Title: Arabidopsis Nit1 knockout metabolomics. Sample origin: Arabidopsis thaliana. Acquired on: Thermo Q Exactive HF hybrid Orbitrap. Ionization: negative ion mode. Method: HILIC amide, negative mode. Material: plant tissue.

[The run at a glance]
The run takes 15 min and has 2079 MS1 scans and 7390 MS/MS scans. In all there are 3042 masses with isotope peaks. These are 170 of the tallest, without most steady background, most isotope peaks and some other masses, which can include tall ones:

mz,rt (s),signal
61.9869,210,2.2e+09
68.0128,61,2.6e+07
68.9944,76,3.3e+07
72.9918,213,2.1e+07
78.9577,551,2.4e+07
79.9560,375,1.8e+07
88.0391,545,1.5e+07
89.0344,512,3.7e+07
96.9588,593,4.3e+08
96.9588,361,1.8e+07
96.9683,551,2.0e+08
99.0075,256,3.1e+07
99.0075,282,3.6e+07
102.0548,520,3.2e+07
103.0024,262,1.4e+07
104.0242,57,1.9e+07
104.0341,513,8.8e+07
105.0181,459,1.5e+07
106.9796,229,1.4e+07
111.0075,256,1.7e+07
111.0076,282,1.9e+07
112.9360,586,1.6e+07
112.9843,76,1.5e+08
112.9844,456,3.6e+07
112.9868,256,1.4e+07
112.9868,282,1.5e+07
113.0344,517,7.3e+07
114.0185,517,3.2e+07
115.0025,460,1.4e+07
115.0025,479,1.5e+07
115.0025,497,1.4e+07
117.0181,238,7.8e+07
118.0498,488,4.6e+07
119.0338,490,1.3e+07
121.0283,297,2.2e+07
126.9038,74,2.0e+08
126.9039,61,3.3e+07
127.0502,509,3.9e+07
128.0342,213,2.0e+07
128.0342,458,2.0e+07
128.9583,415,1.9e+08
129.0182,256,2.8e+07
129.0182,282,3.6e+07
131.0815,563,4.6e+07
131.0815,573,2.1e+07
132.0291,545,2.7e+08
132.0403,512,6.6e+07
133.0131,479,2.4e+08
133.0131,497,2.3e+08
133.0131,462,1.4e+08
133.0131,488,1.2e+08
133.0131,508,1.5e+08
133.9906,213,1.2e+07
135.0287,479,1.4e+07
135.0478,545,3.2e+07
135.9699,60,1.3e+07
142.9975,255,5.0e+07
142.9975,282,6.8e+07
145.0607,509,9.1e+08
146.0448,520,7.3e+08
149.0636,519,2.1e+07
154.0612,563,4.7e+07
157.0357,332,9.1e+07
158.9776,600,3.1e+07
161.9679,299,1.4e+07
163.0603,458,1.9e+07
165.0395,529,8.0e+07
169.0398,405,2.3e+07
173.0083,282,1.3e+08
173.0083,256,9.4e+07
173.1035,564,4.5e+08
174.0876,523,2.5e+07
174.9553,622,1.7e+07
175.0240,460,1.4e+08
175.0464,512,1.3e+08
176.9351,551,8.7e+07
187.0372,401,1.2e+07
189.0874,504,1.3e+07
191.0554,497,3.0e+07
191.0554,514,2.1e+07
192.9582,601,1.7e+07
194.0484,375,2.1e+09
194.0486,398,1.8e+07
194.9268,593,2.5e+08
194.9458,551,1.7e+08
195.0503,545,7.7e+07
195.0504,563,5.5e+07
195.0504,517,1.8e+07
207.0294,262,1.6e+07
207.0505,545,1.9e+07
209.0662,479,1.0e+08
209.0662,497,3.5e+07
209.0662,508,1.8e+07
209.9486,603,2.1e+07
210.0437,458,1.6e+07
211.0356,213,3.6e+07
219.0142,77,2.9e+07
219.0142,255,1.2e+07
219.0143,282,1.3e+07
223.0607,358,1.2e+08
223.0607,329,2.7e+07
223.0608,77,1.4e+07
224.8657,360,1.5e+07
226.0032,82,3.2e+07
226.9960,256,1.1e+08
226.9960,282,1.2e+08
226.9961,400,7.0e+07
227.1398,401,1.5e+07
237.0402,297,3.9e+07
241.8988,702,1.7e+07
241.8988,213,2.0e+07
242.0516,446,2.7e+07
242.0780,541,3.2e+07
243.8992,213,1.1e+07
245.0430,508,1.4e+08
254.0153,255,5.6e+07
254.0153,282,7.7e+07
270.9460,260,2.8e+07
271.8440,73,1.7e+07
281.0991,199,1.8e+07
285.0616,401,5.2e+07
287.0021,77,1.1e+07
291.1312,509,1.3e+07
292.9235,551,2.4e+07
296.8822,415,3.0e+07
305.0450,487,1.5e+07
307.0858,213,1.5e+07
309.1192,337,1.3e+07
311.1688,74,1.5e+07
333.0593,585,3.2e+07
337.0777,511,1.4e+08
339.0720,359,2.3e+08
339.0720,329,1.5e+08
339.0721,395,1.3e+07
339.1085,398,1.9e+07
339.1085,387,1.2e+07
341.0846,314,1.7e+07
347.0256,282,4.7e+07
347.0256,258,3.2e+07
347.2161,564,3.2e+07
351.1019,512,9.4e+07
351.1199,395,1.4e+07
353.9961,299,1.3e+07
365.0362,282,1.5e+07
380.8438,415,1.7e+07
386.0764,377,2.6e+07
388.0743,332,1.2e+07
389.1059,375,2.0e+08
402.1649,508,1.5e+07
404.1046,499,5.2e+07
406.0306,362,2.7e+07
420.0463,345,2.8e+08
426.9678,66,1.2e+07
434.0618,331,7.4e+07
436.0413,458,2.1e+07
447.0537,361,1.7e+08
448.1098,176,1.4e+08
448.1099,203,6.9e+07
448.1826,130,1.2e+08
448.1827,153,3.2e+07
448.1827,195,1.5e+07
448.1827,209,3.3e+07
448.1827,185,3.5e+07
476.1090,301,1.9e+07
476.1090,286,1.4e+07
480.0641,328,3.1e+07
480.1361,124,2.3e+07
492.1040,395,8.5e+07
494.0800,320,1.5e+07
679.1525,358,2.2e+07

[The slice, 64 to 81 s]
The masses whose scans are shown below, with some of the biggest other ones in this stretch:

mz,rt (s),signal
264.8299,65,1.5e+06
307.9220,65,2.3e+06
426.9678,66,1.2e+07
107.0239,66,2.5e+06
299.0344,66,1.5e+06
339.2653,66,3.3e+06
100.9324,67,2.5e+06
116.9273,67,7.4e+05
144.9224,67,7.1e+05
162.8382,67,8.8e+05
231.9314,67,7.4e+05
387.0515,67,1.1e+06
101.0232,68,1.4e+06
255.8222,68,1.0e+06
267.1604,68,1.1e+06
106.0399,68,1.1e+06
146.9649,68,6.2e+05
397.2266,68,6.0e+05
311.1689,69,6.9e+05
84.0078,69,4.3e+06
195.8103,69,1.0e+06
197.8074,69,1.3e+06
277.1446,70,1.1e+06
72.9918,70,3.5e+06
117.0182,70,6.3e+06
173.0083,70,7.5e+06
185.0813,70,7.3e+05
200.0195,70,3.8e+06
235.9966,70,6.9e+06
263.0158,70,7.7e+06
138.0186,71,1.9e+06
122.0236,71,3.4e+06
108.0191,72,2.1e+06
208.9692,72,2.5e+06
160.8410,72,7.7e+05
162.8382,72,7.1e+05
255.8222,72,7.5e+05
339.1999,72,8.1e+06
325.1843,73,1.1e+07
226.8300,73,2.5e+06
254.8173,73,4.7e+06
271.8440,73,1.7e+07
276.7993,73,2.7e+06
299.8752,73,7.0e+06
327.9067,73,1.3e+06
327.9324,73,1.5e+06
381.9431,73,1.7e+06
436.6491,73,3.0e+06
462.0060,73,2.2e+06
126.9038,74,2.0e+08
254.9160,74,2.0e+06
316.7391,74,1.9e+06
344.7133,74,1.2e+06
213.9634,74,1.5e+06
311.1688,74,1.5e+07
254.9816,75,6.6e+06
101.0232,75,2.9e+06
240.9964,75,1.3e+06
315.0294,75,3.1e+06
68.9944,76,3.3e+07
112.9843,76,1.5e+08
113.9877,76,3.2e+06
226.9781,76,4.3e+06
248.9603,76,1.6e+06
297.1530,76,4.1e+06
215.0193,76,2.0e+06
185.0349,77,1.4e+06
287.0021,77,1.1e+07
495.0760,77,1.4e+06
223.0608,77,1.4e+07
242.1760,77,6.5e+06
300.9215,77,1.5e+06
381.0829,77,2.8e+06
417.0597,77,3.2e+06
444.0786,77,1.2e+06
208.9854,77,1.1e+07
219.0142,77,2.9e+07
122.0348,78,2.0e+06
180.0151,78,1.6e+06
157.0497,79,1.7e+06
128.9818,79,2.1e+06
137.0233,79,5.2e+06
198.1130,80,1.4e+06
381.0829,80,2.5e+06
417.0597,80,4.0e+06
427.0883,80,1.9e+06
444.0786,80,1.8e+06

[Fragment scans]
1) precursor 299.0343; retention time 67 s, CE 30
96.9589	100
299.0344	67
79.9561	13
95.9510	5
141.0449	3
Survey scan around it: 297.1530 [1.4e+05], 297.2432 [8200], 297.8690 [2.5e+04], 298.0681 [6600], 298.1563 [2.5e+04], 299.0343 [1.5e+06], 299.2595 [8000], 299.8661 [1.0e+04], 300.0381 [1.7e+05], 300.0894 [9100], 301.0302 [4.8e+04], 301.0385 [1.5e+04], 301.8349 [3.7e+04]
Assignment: Ion formula probably C11H11N2O6S-. (p = 0.74).
Assigned peaks: m/z 299.0344 C11H11N2O6S- (precursor); m/z 96.9589 HO4S-

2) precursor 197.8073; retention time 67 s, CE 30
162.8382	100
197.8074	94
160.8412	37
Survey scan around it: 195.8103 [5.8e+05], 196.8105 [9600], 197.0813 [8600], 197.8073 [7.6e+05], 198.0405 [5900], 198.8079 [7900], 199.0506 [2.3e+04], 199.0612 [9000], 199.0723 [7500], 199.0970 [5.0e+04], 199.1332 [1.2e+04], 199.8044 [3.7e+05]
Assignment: Reads as inorganic or metal-containing ion. A better scan would help confirm this. (p = 0.78)

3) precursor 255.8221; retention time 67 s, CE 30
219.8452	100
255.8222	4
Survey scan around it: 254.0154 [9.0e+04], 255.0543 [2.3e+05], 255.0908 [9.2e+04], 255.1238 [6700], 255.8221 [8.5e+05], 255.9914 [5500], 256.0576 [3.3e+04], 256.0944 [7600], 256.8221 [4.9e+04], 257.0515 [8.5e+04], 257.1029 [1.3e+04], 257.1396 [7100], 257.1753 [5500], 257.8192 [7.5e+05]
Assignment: Reads as inorganic or metal-containing ion. A better scan would help confirm this. (p = 0.78)

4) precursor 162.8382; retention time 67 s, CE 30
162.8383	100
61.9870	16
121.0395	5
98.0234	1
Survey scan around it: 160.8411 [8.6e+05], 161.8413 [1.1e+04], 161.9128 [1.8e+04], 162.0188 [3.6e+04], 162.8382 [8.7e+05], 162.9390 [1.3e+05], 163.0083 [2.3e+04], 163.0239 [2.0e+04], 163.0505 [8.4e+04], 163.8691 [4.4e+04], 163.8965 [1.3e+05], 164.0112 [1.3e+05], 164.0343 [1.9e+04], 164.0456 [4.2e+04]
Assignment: Reads as inorganic or metal-containing ion. A better scan would help confirm this. (p = 0.78)

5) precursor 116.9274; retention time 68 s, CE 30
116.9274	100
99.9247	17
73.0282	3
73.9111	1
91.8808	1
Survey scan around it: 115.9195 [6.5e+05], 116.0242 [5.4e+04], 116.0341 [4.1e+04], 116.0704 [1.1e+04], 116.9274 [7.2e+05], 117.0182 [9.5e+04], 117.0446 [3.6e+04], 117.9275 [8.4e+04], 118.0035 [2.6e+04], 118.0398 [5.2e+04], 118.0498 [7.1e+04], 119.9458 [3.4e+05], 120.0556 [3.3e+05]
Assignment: Reads as inorganic or metal-containing ion. (p = 0.65)

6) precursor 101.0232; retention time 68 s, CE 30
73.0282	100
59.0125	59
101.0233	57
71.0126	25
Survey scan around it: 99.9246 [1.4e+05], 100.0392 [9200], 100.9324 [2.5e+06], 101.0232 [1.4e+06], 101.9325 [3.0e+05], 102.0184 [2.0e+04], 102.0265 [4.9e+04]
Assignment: The ion is C4H5O3-. (p = 0.91).
Assigned peaks: m/z 101.0233 C4H5O3- (precursor); m/z 73.0282 C3H5O2- loss of CO; m/z 71.0126 C3H3O2- loss of CH2O; m/z 59.0125 C2H3O2- loss of C2H2O

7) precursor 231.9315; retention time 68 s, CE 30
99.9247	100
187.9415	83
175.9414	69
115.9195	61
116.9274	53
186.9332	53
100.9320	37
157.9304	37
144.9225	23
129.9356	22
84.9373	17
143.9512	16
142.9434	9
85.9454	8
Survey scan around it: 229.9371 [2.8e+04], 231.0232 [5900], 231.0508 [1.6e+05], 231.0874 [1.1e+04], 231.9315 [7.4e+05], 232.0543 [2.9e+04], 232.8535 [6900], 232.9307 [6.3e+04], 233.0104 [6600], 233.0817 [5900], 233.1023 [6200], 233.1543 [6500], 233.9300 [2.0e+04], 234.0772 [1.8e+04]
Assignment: Reads as inorganic or metal-containing ion. (p = 0.80)

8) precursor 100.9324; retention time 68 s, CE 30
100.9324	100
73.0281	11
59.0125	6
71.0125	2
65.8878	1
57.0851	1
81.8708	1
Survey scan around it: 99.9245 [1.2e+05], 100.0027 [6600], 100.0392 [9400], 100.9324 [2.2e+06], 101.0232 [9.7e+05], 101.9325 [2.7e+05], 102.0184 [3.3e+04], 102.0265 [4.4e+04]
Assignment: No annotation.

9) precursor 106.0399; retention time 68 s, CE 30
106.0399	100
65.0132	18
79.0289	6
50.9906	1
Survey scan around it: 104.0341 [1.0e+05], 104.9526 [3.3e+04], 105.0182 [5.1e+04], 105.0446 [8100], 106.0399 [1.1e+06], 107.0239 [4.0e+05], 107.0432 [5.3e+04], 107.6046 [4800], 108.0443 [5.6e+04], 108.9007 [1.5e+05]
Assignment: Likely formula C5H5N3 ([M-H]-, ion C5H4N3-). (p = 0.97).
Assigned peaks: m/z 106.0399 C5H4N3- (precursor); m/z 79.0289 C4H3N2- loss of HCN; m/z 65.0132 C3HN2- loss of C2H3N

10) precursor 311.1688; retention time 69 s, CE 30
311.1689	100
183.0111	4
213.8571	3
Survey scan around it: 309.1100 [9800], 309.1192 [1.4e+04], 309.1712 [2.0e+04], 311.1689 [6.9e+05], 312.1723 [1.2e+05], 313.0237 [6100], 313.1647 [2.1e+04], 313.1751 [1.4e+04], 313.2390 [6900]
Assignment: Likely formula C17H28O3S ([M-H]-, ion C17H27O3S-). (p = 0.93). Likely class: Benzene and substituted derivatives. A better scan would help confirm this.
Possible structures for C17H28O3S [M-H]- (probability): 4-undecan-2-ylbenzenesulfonic acid, CCCCCCCCCC(C)c1ccc(S(=O)(=O)O)cc1 (0.17); not listed (0.83)
Assigned peaks: m/z 311.1689 C17H27O3S- (precursor); m/z 183.0111 C8H7O3S-

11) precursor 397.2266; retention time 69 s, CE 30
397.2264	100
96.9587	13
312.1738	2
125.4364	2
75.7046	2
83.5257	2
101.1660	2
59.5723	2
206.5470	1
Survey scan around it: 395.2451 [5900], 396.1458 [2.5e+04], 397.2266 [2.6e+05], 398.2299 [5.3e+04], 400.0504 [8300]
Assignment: Tentatively 2-[2-(2-dodecoxyethoxy)ethoxy]ethyl hydrogen sulfate, CCCCCCCCCCCCOCCOCCOCCOS(=O)(=O)O or a related isomer (C18H38O7S, [M-H]-). (p = 0.54). Likely class: Organic sulfuric acids and derivatives. A better scan would help confirm this.
Assigned peaks: m/z 397.2264 C18H37O7S- (precursor); m/z 96.9587 HO4S-

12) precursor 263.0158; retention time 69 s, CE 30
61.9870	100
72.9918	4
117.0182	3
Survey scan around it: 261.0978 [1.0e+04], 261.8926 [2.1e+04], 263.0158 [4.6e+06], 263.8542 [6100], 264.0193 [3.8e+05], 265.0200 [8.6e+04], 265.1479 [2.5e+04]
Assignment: Reads as inorganic or metal-containing ion. A better scan would help confirm this. (p = 0.78)

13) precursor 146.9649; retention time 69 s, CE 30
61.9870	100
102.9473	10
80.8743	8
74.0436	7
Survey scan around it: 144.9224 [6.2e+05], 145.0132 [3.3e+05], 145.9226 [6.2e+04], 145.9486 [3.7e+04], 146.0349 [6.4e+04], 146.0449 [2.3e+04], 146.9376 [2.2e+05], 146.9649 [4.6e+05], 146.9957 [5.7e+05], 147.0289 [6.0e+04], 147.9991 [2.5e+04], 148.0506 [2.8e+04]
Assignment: Reads as inorganic or metal-containing ion. (p = 0.65) The spectrum may be mixed.

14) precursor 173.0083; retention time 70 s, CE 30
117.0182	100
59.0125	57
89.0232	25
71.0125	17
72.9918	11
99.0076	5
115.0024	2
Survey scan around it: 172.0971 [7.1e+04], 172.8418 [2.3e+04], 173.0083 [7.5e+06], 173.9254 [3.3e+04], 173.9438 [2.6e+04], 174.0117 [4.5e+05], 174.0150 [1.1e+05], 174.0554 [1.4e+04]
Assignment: Ion formula probably C6H5O6-. Another ion of the same compound would help confirm this. (p = 0.84).
Assigned peaks: m/z 117.0182 C4H5O4- loss of C2O2; m/z 99.0076 C4H3O3- loss of C2H2O3; m/z 89.0232 C3H5O3- loss of C3O3; m/z 72.9918 C2HO3-; m/z 71.0125 C3H3O2-; m/z 59.0125 C2H3O2-

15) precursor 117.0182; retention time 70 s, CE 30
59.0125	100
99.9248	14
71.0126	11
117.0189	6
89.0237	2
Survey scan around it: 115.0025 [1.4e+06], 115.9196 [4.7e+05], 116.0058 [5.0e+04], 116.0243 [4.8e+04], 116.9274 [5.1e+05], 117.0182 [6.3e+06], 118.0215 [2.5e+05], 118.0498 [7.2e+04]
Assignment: The ion is C4H5O4-. (p = 0.91).
Assigned peaks: m/z 117.0189 C4H5O4- (precursor); m/z 71.0126 C3H3O2- loss of CH2O2; m/z 59.0125 C2H3O2- loss of C2H2O2

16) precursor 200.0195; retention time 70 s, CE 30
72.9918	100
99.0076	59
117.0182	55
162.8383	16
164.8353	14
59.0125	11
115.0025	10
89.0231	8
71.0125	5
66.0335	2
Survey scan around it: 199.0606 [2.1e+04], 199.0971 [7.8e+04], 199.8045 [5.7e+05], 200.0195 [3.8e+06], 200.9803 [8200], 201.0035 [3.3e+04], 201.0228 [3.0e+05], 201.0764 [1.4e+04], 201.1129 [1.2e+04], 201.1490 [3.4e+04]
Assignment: Formula only (level 4): C7H7NO6, [M-H]-.
Assigned peaks: m/z 117.0182 C4H5O4- loss of C3HNO2; m/z 115.0025 C4H3O4- loss of C3H3NO2; m/z 99.0076 C4H3O3-; m/z 72.9918 C2HO3-; m/z 71.0125 C3H3O2-; m/z 59.0125 C2H3O2-

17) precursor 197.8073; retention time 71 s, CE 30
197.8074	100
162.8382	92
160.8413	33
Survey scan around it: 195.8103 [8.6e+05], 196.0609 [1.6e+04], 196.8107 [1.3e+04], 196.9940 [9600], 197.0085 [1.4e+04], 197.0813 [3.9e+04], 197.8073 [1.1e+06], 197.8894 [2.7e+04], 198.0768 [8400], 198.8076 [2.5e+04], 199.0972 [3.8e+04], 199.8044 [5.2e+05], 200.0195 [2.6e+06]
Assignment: Reads as inorganic or metal-containing ion. A better scan would help confirm this. (p = 0.78)

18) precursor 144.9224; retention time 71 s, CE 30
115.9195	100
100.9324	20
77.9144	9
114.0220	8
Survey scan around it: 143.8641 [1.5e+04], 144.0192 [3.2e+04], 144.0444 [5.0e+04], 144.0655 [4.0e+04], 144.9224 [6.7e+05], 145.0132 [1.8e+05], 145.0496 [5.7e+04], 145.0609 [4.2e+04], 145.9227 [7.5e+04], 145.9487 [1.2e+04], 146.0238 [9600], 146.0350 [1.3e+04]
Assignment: Reads as inorganic or metal-containing ion. (p = 0.65)

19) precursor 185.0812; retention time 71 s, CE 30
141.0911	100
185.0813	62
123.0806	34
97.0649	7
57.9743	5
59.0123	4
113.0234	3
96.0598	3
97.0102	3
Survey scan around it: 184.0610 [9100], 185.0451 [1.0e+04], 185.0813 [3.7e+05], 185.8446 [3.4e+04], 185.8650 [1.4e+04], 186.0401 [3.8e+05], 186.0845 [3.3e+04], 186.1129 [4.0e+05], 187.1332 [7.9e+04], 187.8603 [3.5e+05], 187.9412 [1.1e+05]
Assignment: Likely formula C9H14O4 ([M-H]-, ion C9H13O4-). (p = 0.85).
Possible structures for C9H14O4 [M-H]- (probability): 1,1-Cyclopentanediacetic acid, O=C(O)CC1(CC(=O)O)CCCC1 (0.08); Gabapentin Related Compound E, O=C(O)CC1(C(=O)O)CCCCC1 (0.05); 3-(Carboxymethyl)-2,2-dimethylcyclobutanecarboxylic acid, CC1(C)C(CC(=O)O)CC1C(=O)O (0.03); not listed (0.84)
Assigned peaks: m/z 185.0813 C9H13O4- (precursor); m/z 141.0911 C8H13O2- loss of CO2; m/z 123.0806 C8H11O- loss of CH2O3; m/z 97.0649 C6H9O- loss of C3H4O3; m/z 59.0123 C2H3O2-

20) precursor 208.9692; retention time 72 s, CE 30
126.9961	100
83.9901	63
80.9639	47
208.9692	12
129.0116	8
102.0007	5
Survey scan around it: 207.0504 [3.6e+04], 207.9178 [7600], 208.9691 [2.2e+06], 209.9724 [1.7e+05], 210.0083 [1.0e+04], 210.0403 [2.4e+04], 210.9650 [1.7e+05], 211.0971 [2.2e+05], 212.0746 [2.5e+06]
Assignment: The ion is C4H5N2O4S2-. (p = 0.95).
Assigned peaks: m/z 208.9692 C4H5N2O4S2- (precursor); m/z 129.0116 C4H5N2OS- loss of SO3; m/z 126.9961 C4H3N2OS- loss of H2O3S; m/z 102.0007 C3H4NOS-; m/z 83.9901 C3H2NS-; m/z 80.9639 HO3S-

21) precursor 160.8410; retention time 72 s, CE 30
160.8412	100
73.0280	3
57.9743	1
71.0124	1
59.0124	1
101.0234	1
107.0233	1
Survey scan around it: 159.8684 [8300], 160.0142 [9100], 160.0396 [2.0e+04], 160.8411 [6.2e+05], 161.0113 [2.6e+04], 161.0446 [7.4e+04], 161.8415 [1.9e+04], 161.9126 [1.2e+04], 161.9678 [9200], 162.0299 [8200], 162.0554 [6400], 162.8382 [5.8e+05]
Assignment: Reads as inorganic or metal-containing ion. A better scan would help confirm this. (p = 0.77)

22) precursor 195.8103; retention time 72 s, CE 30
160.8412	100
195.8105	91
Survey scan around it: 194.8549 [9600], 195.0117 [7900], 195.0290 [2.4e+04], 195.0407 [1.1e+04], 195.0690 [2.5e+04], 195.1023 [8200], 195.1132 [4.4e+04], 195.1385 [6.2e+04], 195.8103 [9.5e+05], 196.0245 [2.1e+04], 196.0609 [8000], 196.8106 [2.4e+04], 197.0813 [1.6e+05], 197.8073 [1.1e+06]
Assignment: Reads as inorganic or metal-containing ion. (p = 0.80)

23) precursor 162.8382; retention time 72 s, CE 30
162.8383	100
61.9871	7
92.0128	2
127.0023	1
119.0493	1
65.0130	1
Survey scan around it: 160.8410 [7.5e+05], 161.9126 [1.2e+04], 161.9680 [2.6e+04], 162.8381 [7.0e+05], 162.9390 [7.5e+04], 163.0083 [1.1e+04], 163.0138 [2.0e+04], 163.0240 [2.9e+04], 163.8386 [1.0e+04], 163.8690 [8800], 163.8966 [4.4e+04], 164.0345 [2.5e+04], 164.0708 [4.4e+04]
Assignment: Reads as inorganic or metal-containing ion. A better scan would help confirm this. (p = 0.77)

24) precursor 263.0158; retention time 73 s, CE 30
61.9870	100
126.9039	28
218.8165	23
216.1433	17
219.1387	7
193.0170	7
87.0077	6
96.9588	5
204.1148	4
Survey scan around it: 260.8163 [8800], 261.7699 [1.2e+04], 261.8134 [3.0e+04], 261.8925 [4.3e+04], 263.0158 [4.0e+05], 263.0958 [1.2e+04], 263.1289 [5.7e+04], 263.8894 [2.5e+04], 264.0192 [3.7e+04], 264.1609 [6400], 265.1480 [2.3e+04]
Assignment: Comes out with scan 16, and together they fit one molecule, C7H7NO6, as [M-H]- there and [M+NO3]- here. Going by this scan only: Reads as inorganic or metal-containing ion. (p = 0.80)

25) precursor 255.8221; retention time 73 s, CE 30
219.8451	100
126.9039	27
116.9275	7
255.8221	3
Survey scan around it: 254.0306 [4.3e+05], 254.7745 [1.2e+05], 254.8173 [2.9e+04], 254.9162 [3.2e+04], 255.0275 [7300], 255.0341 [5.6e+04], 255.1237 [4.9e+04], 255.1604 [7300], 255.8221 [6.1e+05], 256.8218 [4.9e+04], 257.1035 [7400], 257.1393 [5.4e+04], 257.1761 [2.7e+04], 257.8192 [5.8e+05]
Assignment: Reads as inorganic or metal-containing ion. (p = 0.80)

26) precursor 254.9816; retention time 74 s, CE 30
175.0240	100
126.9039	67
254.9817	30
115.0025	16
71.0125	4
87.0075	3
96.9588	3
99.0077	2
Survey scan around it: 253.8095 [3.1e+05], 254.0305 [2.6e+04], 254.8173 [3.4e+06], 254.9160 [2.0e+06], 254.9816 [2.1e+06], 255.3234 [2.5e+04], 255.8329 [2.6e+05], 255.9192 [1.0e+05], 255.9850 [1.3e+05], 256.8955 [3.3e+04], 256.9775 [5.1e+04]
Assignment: Likely formula C6H8O9S ([M-H]-, ion C6H7O9S-). (p = 0.94).
Possible structures for C6H8O9S [M-H]- (probability): ascorbic acid 2-sulfate, O=C1OC(C(O)CO)C(O)=C1OS(=O)(=O)O (0.26); Ascorbic acid 3-sulfate, O=C1OC(C(O)CO)C(OS(=O)(=O)O)=C1O (0.08); not listed (0.66)
Assigned peaks: m/z 254.9817 C6H7O9S- (precursor); m/z 175.0240 C6H7O6- loss of SO3; m/z 115.0025 C4H3O4-

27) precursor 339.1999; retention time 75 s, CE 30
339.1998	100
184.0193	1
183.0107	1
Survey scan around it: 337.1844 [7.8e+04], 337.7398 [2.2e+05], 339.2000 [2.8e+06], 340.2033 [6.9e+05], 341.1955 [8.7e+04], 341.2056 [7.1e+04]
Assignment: Likely formula C19H32O3S ([M-H]-, ion C19H31O3S-). (p = 0.87).
Assigned peaks: m/z 339.1998 C19H31O3S- (precursor); m/z 183.0107 C8H7O3S-

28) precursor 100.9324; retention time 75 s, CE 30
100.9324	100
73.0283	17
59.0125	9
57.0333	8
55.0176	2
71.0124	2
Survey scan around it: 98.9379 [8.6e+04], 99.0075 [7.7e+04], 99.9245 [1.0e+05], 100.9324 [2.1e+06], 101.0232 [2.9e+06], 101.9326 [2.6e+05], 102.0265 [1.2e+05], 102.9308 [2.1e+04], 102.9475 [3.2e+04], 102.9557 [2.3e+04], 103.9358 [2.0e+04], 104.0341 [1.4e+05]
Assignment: Unknown. The spectrum may be mixed.

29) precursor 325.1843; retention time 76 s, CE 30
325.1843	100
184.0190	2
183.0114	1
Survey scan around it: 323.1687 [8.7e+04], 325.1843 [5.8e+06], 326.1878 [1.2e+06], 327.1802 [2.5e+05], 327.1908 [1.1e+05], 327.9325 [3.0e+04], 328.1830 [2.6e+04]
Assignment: Tentatively 4-dodecan-2-ylbenzenesulfonic acid, CCCCCCCCCCC(C)c1ccc(S(=O)(=O)O)cc1 or a related isomer (C18H30O3S, [M-H]-). (p = 0.52). Likely class: Benzene and substituted derivatives.
Possible structures for C18H30O3S [M-H]- (probability): 4-dodecan-2-ylbenzenesulfonic acid, CCCCCCCCCCC(C)c1ccc(S(=O)(=O)O)cc1 (0.38); 4-dodecan-3-ylbenzenesulfonic acid, CCCCCCCCCC(CC)c1ccc(S(=O)(=O)O)cc1 (0.10); not listed (0.52)
Assigned peaks: m/z 325.1843 C18H29O3S- (precursor); m/z 183.0114 C8H7O3S-

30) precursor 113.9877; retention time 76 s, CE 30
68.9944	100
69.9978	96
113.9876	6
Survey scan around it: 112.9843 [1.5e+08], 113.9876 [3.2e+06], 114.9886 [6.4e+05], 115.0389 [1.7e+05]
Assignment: [M-H]- of C2HF3O2, probably Trifluoroacetic acid, O=C(O)C(F)(F)F. What was isolated is the M+1 isotope of that ion. (p = 0.76)

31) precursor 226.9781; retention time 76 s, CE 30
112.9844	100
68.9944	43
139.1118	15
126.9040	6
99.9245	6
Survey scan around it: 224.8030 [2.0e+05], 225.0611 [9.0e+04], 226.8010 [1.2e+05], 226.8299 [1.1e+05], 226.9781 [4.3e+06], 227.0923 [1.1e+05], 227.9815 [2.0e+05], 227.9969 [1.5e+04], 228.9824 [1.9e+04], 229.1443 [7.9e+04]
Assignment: The ion is C4HF6O4-. (p = 0.96).
Assigned peaks: m/z 112.9844 C2F3O2-; m/z 68.9944 CF3-

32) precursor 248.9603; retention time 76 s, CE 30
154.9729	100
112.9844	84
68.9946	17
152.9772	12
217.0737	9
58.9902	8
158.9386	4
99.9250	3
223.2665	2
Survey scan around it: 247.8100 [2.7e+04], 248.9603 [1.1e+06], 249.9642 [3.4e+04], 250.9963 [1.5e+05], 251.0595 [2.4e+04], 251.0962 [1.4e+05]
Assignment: The ion is C4F6NaO4-. Another ion of the same compound would help confirm this. (p = 0.94).
Assigned peaks: m/z 154.9729 C2F4NaO2- loss of C2F2O2; m/z 112.9844 C2F3O2-; m/z 68.9946 CF3-

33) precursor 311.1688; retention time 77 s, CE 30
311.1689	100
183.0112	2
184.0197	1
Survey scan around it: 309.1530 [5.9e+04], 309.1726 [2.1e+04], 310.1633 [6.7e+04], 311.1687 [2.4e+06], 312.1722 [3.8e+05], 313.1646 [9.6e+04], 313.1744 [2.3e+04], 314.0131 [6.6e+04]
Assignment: Likely formula C17H28O3S ([M-H]-, ion C17H27O3S-). (p = 1.00). Likely class: Benzene and substituted derivatives.
Possible structures for C17H28O3S [M-H]- (probability): 4-undecan-2-ylbenzenesulfonic acid, CCCCCCCCCC(C)c1ccc(S(=O)(=O)O)cc1 (0.19); not listed (0.81)
Assigned peaks: m/z 311.1689 C17H27O3S- (precursor); m/z 183.0112 C8H7O3S-

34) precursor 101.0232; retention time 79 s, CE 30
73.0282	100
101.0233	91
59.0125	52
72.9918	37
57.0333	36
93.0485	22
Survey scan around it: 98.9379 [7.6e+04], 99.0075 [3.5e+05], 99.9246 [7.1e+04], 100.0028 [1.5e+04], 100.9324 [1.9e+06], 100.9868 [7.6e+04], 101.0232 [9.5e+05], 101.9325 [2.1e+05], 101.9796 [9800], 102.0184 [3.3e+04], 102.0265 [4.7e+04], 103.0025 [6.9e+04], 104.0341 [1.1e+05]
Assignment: The ion is C4H5O3-. (p = 0.92).
Assigned peaks: m/z 101.0233 C4H5O3- (precursor); m/z 73.0282 C3H5O2- loss of CO; m/z 72.9918 C2HO3- loss of C2H4; m/z 59.0125 C2H3O2- loss of C2H2O; m/z 57.0333 C3H5O- loss of CO2

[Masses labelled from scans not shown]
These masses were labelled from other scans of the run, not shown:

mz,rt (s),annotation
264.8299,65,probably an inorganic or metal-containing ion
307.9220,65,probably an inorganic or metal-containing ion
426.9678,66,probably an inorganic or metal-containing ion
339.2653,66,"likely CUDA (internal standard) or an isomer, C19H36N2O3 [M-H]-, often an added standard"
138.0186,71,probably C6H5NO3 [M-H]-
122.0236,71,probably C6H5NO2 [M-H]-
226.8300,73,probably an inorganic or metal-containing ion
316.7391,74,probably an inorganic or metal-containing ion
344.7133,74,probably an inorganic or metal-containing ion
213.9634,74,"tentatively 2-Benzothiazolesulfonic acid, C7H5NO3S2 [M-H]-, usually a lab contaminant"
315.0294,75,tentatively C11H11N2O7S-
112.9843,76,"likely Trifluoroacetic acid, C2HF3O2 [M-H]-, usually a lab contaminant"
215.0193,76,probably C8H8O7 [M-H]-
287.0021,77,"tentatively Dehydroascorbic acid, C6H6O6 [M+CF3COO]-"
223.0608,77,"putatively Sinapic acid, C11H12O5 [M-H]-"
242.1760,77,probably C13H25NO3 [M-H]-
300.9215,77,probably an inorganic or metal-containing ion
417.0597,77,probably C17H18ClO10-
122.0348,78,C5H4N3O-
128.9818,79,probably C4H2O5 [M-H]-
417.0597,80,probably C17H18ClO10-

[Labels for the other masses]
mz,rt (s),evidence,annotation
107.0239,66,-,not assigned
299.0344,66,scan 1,tentatively C11H11N2O6S-
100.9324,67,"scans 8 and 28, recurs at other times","not assigned (perhaps background, or a peak's tail)"
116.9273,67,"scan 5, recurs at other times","probably an inorganic or metal-containing ion (perhaps background, or a peak's tail)"
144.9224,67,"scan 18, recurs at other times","probably an inorganic or metal-containing ion (perhaps background, or a peak's tail)"
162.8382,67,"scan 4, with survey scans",probably an isotope peak of 160.8411
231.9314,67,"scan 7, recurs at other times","probably an inorganic or metal-containing ion (perhaps background, or a peak's tail)"
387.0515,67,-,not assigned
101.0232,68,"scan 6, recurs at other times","C4H5O3- (perhaps background, or a peak's tail)"
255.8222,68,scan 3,probably an inorganic or metal-containing ion
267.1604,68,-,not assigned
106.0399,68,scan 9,probably C5H5N3 [M-H]-
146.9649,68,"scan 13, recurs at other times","probably an inorganic or metal-containing ion (perhaps background, or a peak's tail)"
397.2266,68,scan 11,"tentatively 2-[2-(2-dodecoxyethoxy)ethoxy]ethyl hydrogen sulfate or an isomer, C18H38O7S [M-H]-, usually a lab contaminant"
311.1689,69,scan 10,probably C17H28O3S [M-H]-
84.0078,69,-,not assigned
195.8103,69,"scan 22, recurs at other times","probably an inorganic or metal-containing ion (perhaps background, or a peak's tail)"
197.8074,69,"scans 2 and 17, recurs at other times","probably an inorganic or metal-containing ion (perhaps background, or a peak's tail)"
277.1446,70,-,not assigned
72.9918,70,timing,probably an in-source fragment of the molecule that gives 200.0195 (C7H7NO6)
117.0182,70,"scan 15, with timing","C4H5O4-, probably an in-source fragment of the molecule that gives 200.0195 (C7H7NO6)"
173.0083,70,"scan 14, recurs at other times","tentatively C6H5O6- (perhaps background, or a peak's tail)"
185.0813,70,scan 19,probably C9H14O4 [M-H]-
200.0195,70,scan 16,probably C7H7NO6 [M-H]-
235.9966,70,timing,probably [M+Cl]- of the molecule that gives 200.0195 (C7H7NO6)
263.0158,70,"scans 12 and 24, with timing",probably [M+NO3]- of the molecule that gives 200.0195 (C7H7NO6)
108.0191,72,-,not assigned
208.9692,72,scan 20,C4H5N2O4S2-
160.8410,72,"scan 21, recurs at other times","probably an inorganic or metal-containing ion (perhaps background, or a peak's tail)"
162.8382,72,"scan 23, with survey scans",probably an isotope peak of 160.8410
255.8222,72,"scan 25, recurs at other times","probably an inorganic or metal-containing ion (perhaps background, or a peak's tail)"
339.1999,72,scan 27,probably C19H32O3S [M-H]-
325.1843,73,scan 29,"tentatively 4-dodecan-2-ylbenzenesulfonic acid or an isomer, C18H30O3S [M-H]-, usually a lab contaminant"
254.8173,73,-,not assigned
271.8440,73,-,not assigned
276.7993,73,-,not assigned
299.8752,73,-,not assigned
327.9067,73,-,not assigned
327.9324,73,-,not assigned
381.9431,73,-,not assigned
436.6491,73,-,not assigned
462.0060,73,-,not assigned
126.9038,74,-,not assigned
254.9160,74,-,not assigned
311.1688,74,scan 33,probably C17H28O3S [M-H]-
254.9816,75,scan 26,probably C6H8O9S [M-H]-
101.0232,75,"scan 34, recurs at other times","C4H5O3- (perhaps background, or a peak's tail)"
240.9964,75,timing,probably [M-H+HCOONa]- of the molecule that gives 287.0021 (tentatively Dehydroascorbic acid)
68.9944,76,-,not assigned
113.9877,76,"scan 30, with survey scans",probably an isotope peak of 112.9843
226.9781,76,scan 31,C4HF6O4-
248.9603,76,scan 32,probably C4F6NaO4-
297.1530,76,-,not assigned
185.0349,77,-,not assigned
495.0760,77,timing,probably [M+CF3COO]- of the molecule that gives 417.0597 (C17H18O10)
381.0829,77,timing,probably [M-H]- of the molecule that gives 417.0597 (C17H18O10)
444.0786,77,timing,probably [M+NO3]- of the molecule that gives 417.0597 (C17H18O10)
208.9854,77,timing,probably [M+Cl]- of the molecule that gives 287.0021 (tentatively Dehydroascorbic acid)
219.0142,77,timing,probably [M+HCOO]- of the molecule that gives 287.0021 (tentatively Dehydroascorbic acid)
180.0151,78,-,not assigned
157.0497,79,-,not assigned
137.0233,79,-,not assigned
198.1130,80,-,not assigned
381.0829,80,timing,probably [M-H]- of the molecule that gives 417.0597 (C17H18O10)
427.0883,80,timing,probably [M+HCOO]- of the molecule that gives 417.0597 (C17H18O10)
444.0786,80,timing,probably [M+NO3]- of the molecule that gives 417.0597 (C17H18O10)

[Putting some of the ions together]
- At 70 s, 5 masses probably come from one molecule, C7H7NO6: 200.0195 [M-H]-, 235.9966 [M+Cl]-, 263.0158 [M+NO3]-, 72.9918 fragment and 117.0182 fragment.
- At 77 s, 4 masses probably come from one molecule, tentatively Dehydroascorbic acid (C6H6O6): 287.0021 [M+CF3COO]-, 219.0142 [M+HCOO]-, 208.9854 [M+Cl]- and 240.9964 [M-H+HCOONa]-.
- At 77 s, 4 masses probably come from one molecule, C17H18O10: 417.0597 [M+Cl]-, 381.0829 [M-H]-, 444.0786 [M+NO3]- and 495.0760 [M+CF3COO]-.
- At 80 s, 4 masses probably come from one molecule, C17H18O10: 417.0597 [M+Cl]-, 381.0829 [M-H]-, 427.0883 [M+HCOO]- and 444.0786 [M+NO3]-.